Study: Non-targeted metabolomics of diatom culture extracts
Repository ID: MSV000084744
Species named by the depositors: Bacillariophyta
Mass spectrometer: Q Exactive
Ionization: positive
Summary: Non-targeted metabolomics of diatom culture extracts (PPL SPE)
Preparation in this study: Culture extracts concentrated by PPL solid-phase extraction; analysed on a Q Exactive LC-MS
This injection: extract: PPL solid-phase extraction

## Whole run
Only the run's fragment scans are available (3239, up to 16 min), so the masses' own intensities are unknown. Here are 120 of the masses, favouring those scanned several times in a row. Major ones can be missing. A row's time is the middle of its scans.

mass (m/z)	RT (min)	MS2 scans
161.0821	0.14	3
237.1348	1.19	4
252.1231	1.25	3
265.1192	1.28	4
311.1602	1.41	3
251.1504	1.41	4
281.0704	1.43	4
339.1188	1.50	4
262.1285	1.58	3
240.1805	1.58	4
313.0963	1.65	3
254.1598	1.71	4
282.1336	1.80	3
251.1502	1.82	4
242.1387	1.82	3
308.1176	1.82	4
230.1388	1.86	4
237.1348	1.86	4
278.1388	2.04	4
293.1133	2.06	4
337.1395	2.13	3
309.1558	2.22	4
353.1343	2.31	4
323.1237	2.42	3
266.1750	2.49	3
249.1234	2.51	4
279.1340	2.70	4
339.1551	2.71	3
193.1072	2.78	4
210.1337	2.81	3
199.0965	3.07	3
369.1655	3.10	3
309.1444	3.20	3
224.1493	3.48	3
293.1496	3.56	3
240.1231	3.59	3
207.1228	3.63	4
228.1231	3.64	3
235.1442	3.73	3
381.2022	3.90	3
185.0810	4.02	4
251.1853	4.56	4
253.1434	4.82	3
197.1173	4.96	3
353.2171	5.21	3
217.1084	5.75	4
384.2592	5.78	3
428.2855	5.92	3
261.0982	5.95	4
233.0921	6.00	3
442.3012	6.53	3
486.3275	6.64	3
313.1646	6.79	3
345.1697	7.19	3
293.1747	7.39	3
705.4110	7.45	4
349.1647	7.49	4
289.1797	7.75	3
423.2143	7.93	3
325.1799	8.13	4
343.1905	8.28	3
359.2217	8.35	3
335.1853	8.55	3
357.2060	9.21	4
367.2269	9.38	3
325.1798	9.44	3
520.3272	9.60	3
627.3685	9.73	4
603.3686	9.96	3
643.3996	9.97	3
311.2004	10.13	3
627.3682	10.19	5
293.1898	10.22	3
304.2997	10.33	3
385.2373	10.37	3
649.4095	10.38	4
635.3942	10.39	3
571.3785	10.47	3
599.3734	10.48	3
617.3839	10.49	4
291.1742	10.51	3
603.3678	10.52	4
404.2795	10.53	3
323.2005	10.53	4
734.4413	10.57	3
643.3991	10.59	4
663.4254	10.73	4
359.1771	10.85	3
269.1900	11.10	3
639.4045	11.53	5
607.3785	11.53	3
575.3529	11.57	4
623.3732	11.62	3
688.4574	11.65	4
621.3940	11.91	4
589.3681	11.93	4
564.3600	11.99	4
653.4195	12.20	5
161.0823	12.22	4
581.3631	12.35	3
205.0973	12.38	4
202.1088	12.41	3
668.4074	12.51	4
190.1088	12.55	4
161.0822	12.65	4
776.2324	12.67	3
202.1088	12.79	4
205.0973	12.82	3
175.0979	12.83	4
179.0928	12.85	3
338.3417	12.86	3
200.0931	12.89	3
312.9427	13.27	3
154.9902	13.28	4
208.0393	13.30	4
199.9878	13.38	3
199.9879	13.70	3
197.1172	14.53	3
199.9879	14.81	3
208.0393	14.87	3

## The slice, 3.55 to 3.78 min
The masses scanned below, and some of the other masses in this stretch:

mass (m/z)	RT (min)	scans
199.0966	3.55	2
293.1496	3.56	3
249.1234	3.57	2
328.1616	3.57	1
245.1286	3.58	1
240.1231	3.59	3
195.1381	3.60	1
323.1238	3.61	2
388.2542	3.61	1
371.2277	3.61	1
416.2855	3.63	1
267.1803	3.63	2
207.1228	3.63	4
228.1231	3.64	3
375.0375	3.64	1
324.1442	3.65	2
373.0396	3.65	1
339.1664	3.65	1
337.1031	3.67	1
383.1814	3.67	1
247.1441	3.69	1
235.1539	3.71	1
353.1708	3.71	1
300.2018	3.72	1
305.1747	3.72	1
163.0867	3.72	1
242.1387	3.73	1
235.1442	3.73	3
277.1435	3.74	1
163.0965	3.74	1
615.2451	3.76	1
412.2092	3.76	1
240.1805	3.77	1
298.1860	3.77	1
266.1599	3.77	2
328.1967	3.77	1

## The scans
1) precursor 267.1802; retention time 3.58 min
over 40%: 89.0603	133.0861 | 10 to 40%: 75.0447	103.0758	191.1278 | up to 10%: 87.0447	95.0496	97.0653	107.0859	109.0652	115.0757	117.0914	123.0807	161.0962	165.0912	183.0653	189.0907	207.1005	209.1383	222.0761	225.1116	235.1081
Likely formula C12H26O6 ([M+H]+, ion C12H27O6+). Estimated probability 0.94.
Annotated peaks: m/z 75.0447 C3H7O2+ | m/z 87.0447 C4H7O2+ | m/z 89.0603 C4H9O2+ | m/z 95.0496 C6H7O+ | m/z 97.0653 C6H9O+ | m/z 103.0758 C5H11O2+ | m/z 107.0859 C8H11+ | m/z 109.0652 C7H9O+ | m/z 115.0757 C6H11O2+ | m/z 117.0914 C6H13O2+ | m/z 165.0912 C10H13O2+ | m/z 191.1278 C9H19O4+ (C3H8O2 lost) | m/z 209.1383 C9H21O5+ (C3H6O lost)

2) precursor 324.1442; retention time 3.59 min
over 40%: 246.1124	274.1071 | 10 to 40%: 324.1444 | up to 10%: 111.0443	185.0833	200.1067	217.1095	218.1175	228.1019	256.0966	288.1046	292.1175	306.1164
The ion is C16H22NO6+. Estimated probability 1.00.
Annotated peaks: m/z 218.1175 C13H16NO2+ | m/z 228.1019 C14H14NO2+ | m/z 246.1124 C14H16NO3+ (C2H6O3 lost) | m/z 274.1071 C15H16NO4+ | m/z 292.1175 C15H18NO5+ (CH4O lost) | m/z 324.1444 precursor

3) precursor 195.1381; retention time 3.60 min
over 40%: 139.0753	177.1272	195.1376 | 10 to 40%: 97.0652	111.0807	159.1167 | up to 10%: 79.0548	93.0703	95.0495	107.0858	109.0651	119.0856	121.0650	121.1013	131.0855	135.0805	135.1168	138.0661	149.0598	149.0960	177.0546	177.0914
The ion is C12H19O2+. Estimated probability 1.00.
Annotated peaks: m/z 93.0703 C7H9+ | m/z 95.0495 C6H7O+ | m/z 97.0652 C6H9O+ (C6H10O lost) | m/z 107.0858 C8H11+ (C4H8O2 lost) | m/z 109.0651 C7H9O+ (C5H10O lost) | m/z 111.0807 C7H11O+ (C5H8O lost) | m/z 121.0650 C8H9O+ (C4H10O lost) | m/z 135.1168 C10H15+ (C2H4O2 lost) | m/z 139.0753 C8H11O2+ (C4H8 lost) | m/z 159.1167 C12H15+ (2 H2O lost) | m/z 177.1272 C12H17O+ (H2O lost) | m/z 195.1376 precursor

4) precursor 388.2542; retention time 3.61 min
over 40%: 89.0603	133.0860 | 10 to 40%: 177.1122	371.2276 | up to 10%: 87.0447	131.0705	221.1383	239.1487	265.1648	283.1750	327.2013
Octaethylene glycol, OCCOCCOCCOCCOCCOCCOCCOCCO; C16H34O9, [M+NH4]+. No standard was run. Estimated probability 0.92.
Chance of each structure for C16H34O9 [M+NH4]+: Octaethylene glycol, OCCOCCOCCOCCOCCOCCOCCOCCO: 0.92 | none of these: 0.08
Annotated peaks: m/z 89.0603 C4H9O2+ | m/z 177.1122 C8H17O4+ | m/z 371.2276 C16H35O9+ (NH3 lost)

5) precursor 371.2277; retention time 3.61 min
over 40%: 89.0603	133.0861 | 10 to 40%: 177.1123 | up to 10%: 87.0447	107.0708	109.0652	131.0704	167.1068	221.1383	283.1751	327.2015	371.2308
Appears at about the same time as scan 4, and together they fit one molecule, C16H34O9, as [M+NH4]+ there and [M+H]+ here. Octaethylene glycol, OCCOCCOCCOCCOCCOCCOCCOCCO; C16H34O9, [M+H]+. No standard was run. Estimated probability 0.92. Likely class: Organooxygen compounds.
Chance of each structure for C16H34O9 [M+H]+: Octaethylene glycol, OCCOCCOCCOCCOCCOCCOCCOCCO: 0.92 | none of these: 0.08
Annotated peaks: m/z 87.0447 C4H7O2+ | m/z 89.0603 C4H9O2+ | m/z 177.1123 C8H17O4+ | m/z 371.2308 precursor

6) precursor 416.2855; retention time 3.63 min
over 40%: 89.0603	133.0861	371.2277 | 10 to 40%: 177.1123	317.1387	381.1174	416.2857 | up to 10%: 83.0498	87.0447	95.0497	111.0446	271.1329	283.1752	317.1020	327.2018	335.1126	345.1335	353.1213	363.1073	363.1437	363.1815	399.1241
Likely formula C18H38O9 ([M+NH4]+, ion C18H42NO9+). Estimated probability 0.94.
Annotated peaks: m/z 83.0498 C5H7O+ | m/z 87.0447 C4H7O2+ | m/z 89.0603 C4H9O2+ | m/z 95.0497 C6H7O+ | m/z 111.0446 C6H7O2+ | m/z 177.1123 C8H17O4+ | m/z 283.1752 C12H27O7+ | m/z 327.2018 C14H31O8+ (C4H11NO lost) | m/z 371.2277 C16H35O9+ (C2H7N lost) | m/z 416.2857 precursor

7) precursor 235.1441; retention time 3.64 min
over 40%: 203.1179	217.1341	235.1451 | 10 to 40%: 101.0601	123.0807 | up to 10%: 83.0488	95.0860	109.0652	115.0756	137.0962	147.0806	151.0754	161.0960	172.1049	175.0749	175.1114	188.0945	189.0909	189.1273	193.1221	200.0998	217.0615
Likely formula C13H18N2O2 ([M+H]+, ion C13H19N2O2+). Estimated probability 0.76.
Annotated peaks: m/z 83.0488 C5H7O+ | m/z 95.0860 C7H11+ | m/z 101.0601 C5H9O2+ | m/z 109.0652 C7H9O+ | m/z 115.0756 C6H11O2+ | m/z 137.0962 C9H13O+ (C4H6N2O lost) | m/z 147.0806 C10H11O+ (C3H8N2O lost) | m/z 151.0754 C9H11O2+ (C4H8N2 lost) | m/z 161.0960 C11H13O+ (C2H6N2O lost) | m/z 175.0749 C11H11O2+ (C2H8N2 lost) | m/z 175.1114 C12H15O+ (CH4N2O lost) | m/z 189.0909 C12H13O2+ (CH6N2 lost) | m/z 193.1221 C12H17O2+ (CH2N2 lost) | m/z 203.1179 C12H15N2O+ (CH4O lost) | m/z 217.1341 C13H17N2O+ (H2O lost) | m/z 235.1451 precursor

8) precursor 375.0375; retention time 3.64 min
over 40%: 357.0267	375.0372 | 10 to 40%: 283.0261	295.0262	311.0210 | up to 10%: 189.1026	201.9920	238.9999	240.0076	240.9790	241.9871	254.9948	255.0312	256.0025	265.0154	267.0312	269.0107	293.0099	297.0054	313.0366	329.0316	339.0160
Losses from the precursor: H2O to 357.0267, CH2O2 to 329.0316, CH2O2 + H2O to 311.0210. Formula: undetermined. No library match.

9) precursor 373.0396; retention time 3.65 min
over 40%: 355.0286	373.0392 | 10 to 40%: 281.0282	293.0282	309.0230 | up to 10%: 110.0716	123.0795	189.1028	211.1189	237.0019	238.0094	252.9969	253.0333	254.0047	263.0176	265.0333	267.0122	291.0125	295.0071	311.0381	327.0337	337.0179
Ion formula probably C14H18BrN2O5+. Estimated probability 0.52.
Annotated peaks: m/z 263.0176 C12H12BrN2+ | m/z 265.0333 C12H14BrN2+ | m/z 281.0282 C12H14BrN2O+ (C2H4O4 lost) | m/z 293.0282 C13H14BrN2O+ (CH4O4 lost) | m/z 309.0230 C13H14BrN2O2+ (CH2O2 + H2O lost) | m/z 311.0381 C13H16BrN2O2+ (CH2O3 lost) | m/z 327.0337 C13H16BrN2O3+ (CH2O2 lost) | m/z 355.0286 C14H16BrN2O4+ (H2O lost) | m/z 373.0392 precursor

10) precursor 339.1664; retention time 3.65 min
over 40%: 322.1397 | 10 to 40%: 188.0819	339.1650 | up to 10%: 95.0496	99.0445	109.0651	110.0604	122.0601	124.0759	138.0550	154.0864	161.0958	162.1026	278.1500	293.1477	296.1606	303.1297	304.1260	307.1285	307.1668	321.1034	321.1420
Likely formula C15H22N4O5 ([M+H]+, ion C15H23N4O5+). Estimated probability 0.71.
Chance of each structure for C15H22N4O5 [M+H]+: Cc1cc2nc(NC(N)=O)n(CC(O)C(O)C(O)CO)c2cc1C (in silico): 0.14 | none of these: 0.86
Annotated peaks: m/z 162.1026 C9H12N3+ | m/z 188.0819 C10H10N3O+ | m/z 278.1500 C14H20N3O3+ (CH3NO2 lost) | m/z 296.1606 C14H22N3O4+ (HNCO lost) | m/z 322.1397 C15H20N3O5+ (NH3 lost) | m/z 339.1650 precursor

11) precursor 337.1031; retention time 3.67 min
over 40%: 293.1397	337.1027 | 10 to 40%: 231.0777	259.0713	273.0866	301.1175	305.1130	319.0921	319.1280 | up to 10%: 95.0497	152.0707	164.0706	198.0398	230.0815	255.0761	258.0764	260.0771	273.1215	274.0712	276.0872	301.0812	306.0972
Losses from the precursor: H2O to 319.0921, 2 H2O to 301.0812, CH2O2 + H2O to 273.0866. Low-mass fragments fit 152.0707 C8H10NO2+. Formula: undetermined. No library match.

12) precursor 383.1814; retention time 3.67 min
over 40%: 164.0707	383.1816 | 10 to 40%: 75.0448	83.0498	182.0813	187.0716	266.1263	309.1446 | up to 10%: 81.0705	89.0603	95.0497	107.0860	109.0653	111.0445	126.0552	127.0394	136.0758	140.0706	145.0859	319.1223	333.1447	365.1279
Ion formula probably C18H27N2O7+. Estimated probability 0.57.
Annotated peaks: m/z 75.0448 C3H7O2+ | m/z 81.0705 C6H9+ | m/z 83.0498 C5H7O+ | m/z 89.0603 C4H9O2+ | m/z 95.0497 C6H7O+ | m/z 107.0860 C8H11+ | m/z 109.0653 C7H9O+ | m/z 111.0445 C6H7O2+ | m/z 126.0552 C6H8NO2+ | m/z 127.0394 C6H7O3+ | m/z 136.0758 C8H10NO+ | m/z 140.0706 C7H10NO2+ | m/z 164.0707 C9H10NO2+ | m/z 182.0813 C9H12NO3+ | m/z 187.0716 C7H11N2O4+ | m/z 266.1263 C13H18N2O4+• | m/z 309.1446 C15H21N2O5+ (C3H6O2 lost) | m/z 333.1447 C17H21N2O5+ | m/z 383.1816 precursor

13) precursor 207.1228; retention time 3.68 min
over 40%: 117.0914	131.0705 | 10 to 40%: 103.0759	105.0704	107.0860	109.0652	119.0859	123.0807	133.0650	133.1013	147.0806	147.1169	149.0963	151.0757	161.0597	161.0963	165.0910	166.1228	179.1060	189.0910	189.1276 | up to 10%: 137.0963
Ion formula probably C9H19O5+. Estimated probability 0.79.
Chance of each structure for C9H18O5 [M+H]+: 2-(2-hydroxypropoxy)propyl 2-hydroxypropanoate, CC(O)COC(C)COC(=O)C(C)O: 0.13 | CC(O)COCC(C)OC(=O)C(C)O (in silico): 0.05 | none of these: 0.82
Annotated peaks: m/z 103.0759 C5H11O2+ | m/z 105.0704 C8H9+ | m/z 107.0860 C8H11+ | m/z 109.0652 C7H9O+ | m/z 117.0914 C6H13O2+ (C3H6O3 lost) | m/z 131.0705 C6H11O3+ (C3H8O2 lost)

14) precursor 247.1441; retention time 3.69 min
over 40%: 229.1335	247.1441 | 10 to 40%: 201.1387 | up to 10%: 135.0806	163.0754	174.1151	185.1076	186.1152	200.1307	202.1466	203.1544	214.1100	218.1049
The ion is C14H19N2O2+. Estimated probability 1.00.
Annotated peaks: m/z 201.1387 C13H17N2+ (CH2O2 lost) | m/z 229.1335 C14H17N2O+ (H2O lost) | m/z 247.1441 precursor

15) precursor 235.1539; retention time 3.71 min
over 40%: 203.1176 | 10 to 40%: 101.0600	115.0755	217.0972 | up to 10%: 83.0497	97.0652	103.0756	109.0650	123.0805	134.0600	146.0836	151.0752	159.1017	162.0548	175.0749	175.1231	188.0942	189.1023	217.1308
Ion formula probably C11H23O5+. Another ion of the same compound would help confirm this. Much of the strong signal is not assigned to this ion.

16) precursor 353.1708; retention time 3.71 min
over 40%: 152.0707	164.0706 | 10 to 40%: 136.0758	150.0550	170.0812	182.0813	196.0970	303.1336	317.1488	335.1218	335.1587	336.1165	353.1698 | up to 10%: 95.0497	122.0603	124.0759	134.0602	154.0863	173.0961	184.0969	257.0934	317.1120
Ion formula probably C17H25N2O6+. Estimated probability 0.80.
Annotated peaks: m/z 95.0497 C6H7O+ | m/z 122.0603 C7H8NO+ | m/z 124.0759 C7H10NO+ | m/z 134.0602 C8H8NO+ | m/z 136.0758 C8H10NO+ | m/z 150.0550 C8H8NO2+ | m/z 152.0707 C8H10NO2+ | m/z 154.0863 C8H12NO2+ | m/z 164.0706 C9H10NO2+ | m/z 170.0812 C8H12NO3+ | m/z 173.0961 C12H13O+ | m/z 182.0813 C9H12NO3+ | m/z 184.0969 C9H14NO3+ | m/z 196.0970 C10H14NO3+ | m/z 303.1336 C16H19N2O4+ | m/z 317.1488 C17H21N2O4+ (2 H2O lost) | m/z 353.1698 precursor

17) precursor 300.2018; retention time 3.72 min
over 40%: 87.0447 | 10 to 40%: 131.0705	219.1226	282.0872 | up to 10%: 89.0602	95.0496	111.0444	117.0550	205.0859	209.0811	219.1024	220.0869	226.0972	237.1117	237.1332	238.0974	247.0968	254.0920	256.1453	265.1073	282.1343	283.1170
Tentatively Hexaethylene glycol, OCCOCCOCCOCCOCCOCCO (C12H26O7, [M+NH4]+). Estimated probability 0.59.
Chance of each structure for C12H26O7 [M+NH4]+: Hexaethylene glycol, OCCOCCOCCOCCOCCOCCO: 0.59 | none of these: 0.41
Annotated peaks: m/z 87.0447 C4H7O2+ | m/z 131.0705 C6H11O3+ | m/z 219.1226 C10H19O5+ | m/z 237.1332 C10H21O6+

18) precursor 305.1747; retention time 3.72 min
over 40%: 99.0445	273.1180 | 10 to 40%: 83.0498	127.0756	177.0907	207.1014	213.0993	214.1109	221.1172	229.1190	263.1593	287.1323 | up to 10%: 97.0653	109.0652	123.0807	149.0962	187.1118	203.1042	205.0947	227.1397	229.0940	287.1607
Losses from the precursor: C3H9NO2 to 214.1109. Low-mass fragments fit 127.0756 C7H11O2+, 109.0652 C7H9O+, 99.0445 C5H7O2+. Formula: undetermined. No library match.

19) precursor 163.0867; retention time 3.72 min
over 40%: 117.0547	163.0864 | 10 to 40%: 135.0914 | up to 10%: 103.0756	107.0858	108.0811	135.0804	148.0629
Likely formula C9H10N2O ([M+H]+, ion C9H11N2O+). Much of the strong signal is not assigned to this ion.

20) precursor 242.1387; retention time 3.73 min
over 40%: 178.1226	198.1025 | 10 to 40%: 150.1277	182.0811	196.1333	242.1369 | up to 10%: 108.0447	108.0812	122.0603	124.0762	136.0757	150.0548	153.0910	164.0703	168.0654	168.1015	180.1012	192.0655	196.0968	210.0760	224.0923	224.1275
The ion is C12H20NO4+. Estimated probability 0.98.
Annotated peaks: m/z 108.0447 C6H6NO+ | m/z 136.0757 C8H10NO+ | m/z 150.1277 C10H16N+ (C2H4O4 lost) | m/z 153.0910 C9H13O2+ (C3H7NO2 lost) | m/z 164.0703 C9H10NO2+ | m/z 168.0654 C8H10NO3+ (C4H10O lost) | m/z 178.1226 C11H16NO+ (CH2O2 + H2O lost) | m/z 182.0811 C9H12NO3+ (C3H8O lost) | m/z 196.0968 C10H14NO3+ (C2H6O lost) | m/z 196.1333 C11H18NO2+ (CH2O2 lost) | m/z 224.1275 C12H18NO3+ (H2O lost) | m/z 242.1369 precursor

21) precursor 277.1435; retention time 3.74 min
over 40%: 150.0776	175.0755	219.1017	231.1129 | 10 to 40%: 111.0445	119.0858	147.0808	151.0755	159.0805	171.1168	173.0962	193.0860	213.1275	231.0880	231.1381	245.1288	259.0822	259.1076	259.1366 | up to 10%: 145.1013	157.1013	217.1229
Losses from the precursor: CH2O2 to 231.1381, CH2O2 + H2O to 213.1275. Low-mass fragments fit 171.1168 C13H15+, 157.1013 C12H13+, 151.0755 C9H11O2+, 119.0858 C9H11+, 111.0445 C6H7O2+. Formula: undetermined. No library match.

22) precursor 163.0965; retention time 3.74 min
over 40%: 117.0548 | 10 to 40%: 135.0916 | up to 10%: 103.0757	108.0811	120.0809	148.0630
Likely formula C7H14O4 ([M+H]+, ion C7H15O4+). Estimated probability 0.95.
Annotated peaks: m/z 103.0757 C5H11O2+ (C2H4O2 lost) | m/z 117.0548 C5H9O3+ (C2H6O lost)

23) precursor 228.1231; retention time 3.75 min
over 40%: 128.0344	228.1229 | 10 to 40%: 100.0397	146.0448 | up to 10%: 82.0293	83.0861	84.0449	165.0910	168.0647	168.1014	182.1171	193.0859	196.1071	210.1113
The ion is C11H18NO4+. Estimated probability 1.00.
Annotated peaks: m/z 82.0293 C4H4NO+ | m/z 83.0861 C6H11+ | m/z 100.0397 C4H6NO2+ | m/z 128.0344 C5H6NO3+ | m/z 146.0448 C5H8NO4+ (C6H10 lost) | m/z 165.0910 C10H13O2+ (CH5NO2 lost) | m/z 182.1171 C10H16NO2+ (CH2O2 lost) | m/z 228.1229 precursor

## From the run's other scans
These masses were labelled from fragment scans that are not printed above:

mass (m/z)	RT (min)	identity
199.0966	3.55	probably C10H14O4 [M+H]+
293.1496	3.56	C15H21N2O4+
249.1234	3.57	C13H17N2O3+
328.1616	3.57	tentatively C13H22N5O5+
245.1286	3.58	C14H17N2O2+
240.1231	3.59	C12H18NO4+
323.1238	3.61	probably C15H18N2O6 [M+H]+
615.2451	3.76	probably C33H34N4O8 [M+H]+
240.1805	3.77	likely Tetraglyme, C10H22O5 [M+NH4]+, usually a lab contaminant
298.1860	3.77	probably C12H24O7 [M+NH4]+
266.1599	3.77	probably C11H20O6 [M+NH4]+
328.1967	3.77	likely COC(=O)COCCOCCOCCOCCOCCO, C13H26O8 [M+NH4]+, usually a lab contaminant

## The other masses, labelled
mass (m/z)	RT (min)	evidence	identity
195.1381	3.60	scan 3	C12H19O2+
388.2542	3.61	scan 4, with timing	probably [M+NH4]+ of the molecule that gives 371.2277 (Octaethylene glycol), usually a lab contaminant
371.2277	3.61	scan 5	Octaethylene glycol, C16H34O9 [M+H]+, usually a lab contaminant
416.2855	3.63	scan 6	probably C18H38O9 [M+NH4]+, in a PEG-type series, so probably a contaminant
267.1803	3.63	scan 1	probably C12H26O6 [M+H]+
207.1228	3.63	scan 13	tentatively C9H19O5+
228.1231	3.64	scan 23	C11H18NO4+
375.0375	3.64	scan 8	unassigned
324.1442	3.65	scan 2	C16H22NO6+
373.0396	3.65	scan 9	tentatively C14H18BrN2O5+
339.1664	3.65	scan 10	probably C15H22N4O5 [M+H]+
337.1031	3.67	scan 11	unassigned
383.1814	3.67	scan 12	tentatively C18H27N2O7+
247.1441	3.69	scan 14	C14H19N2O2+
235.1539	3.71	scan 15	tentatively C11H23O5+ (the spectrum may be mixed)
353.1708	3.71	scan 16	tentatively C17H25N2O6+
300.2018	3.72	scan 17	tentatively Hexaethylene glycol, C12H26O7 [M+NH4]+, usually a lab contaminant
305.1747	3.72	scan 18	unassigned
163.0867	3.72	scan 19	probably C9H10N2O [M+H]+ (the spectrum may be mixed)
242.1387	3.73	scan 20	C12H20NO4+
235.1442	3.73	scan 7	probably C13H18N2O2 [M+H]+
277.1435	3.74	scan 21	unassigned
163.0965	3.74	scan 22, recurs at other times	probably C7H14O4 [M+H]+ (perhaps background, or a peak's tail)
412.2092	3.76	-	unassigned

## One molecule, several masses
- At 3.61 min, 2 masses probably come from one molecule, Octaethylene glycol (C16H34O9), usually a lab contaminant: 371.2277 [M+H]+ and 388.2542 [M+NH4]+.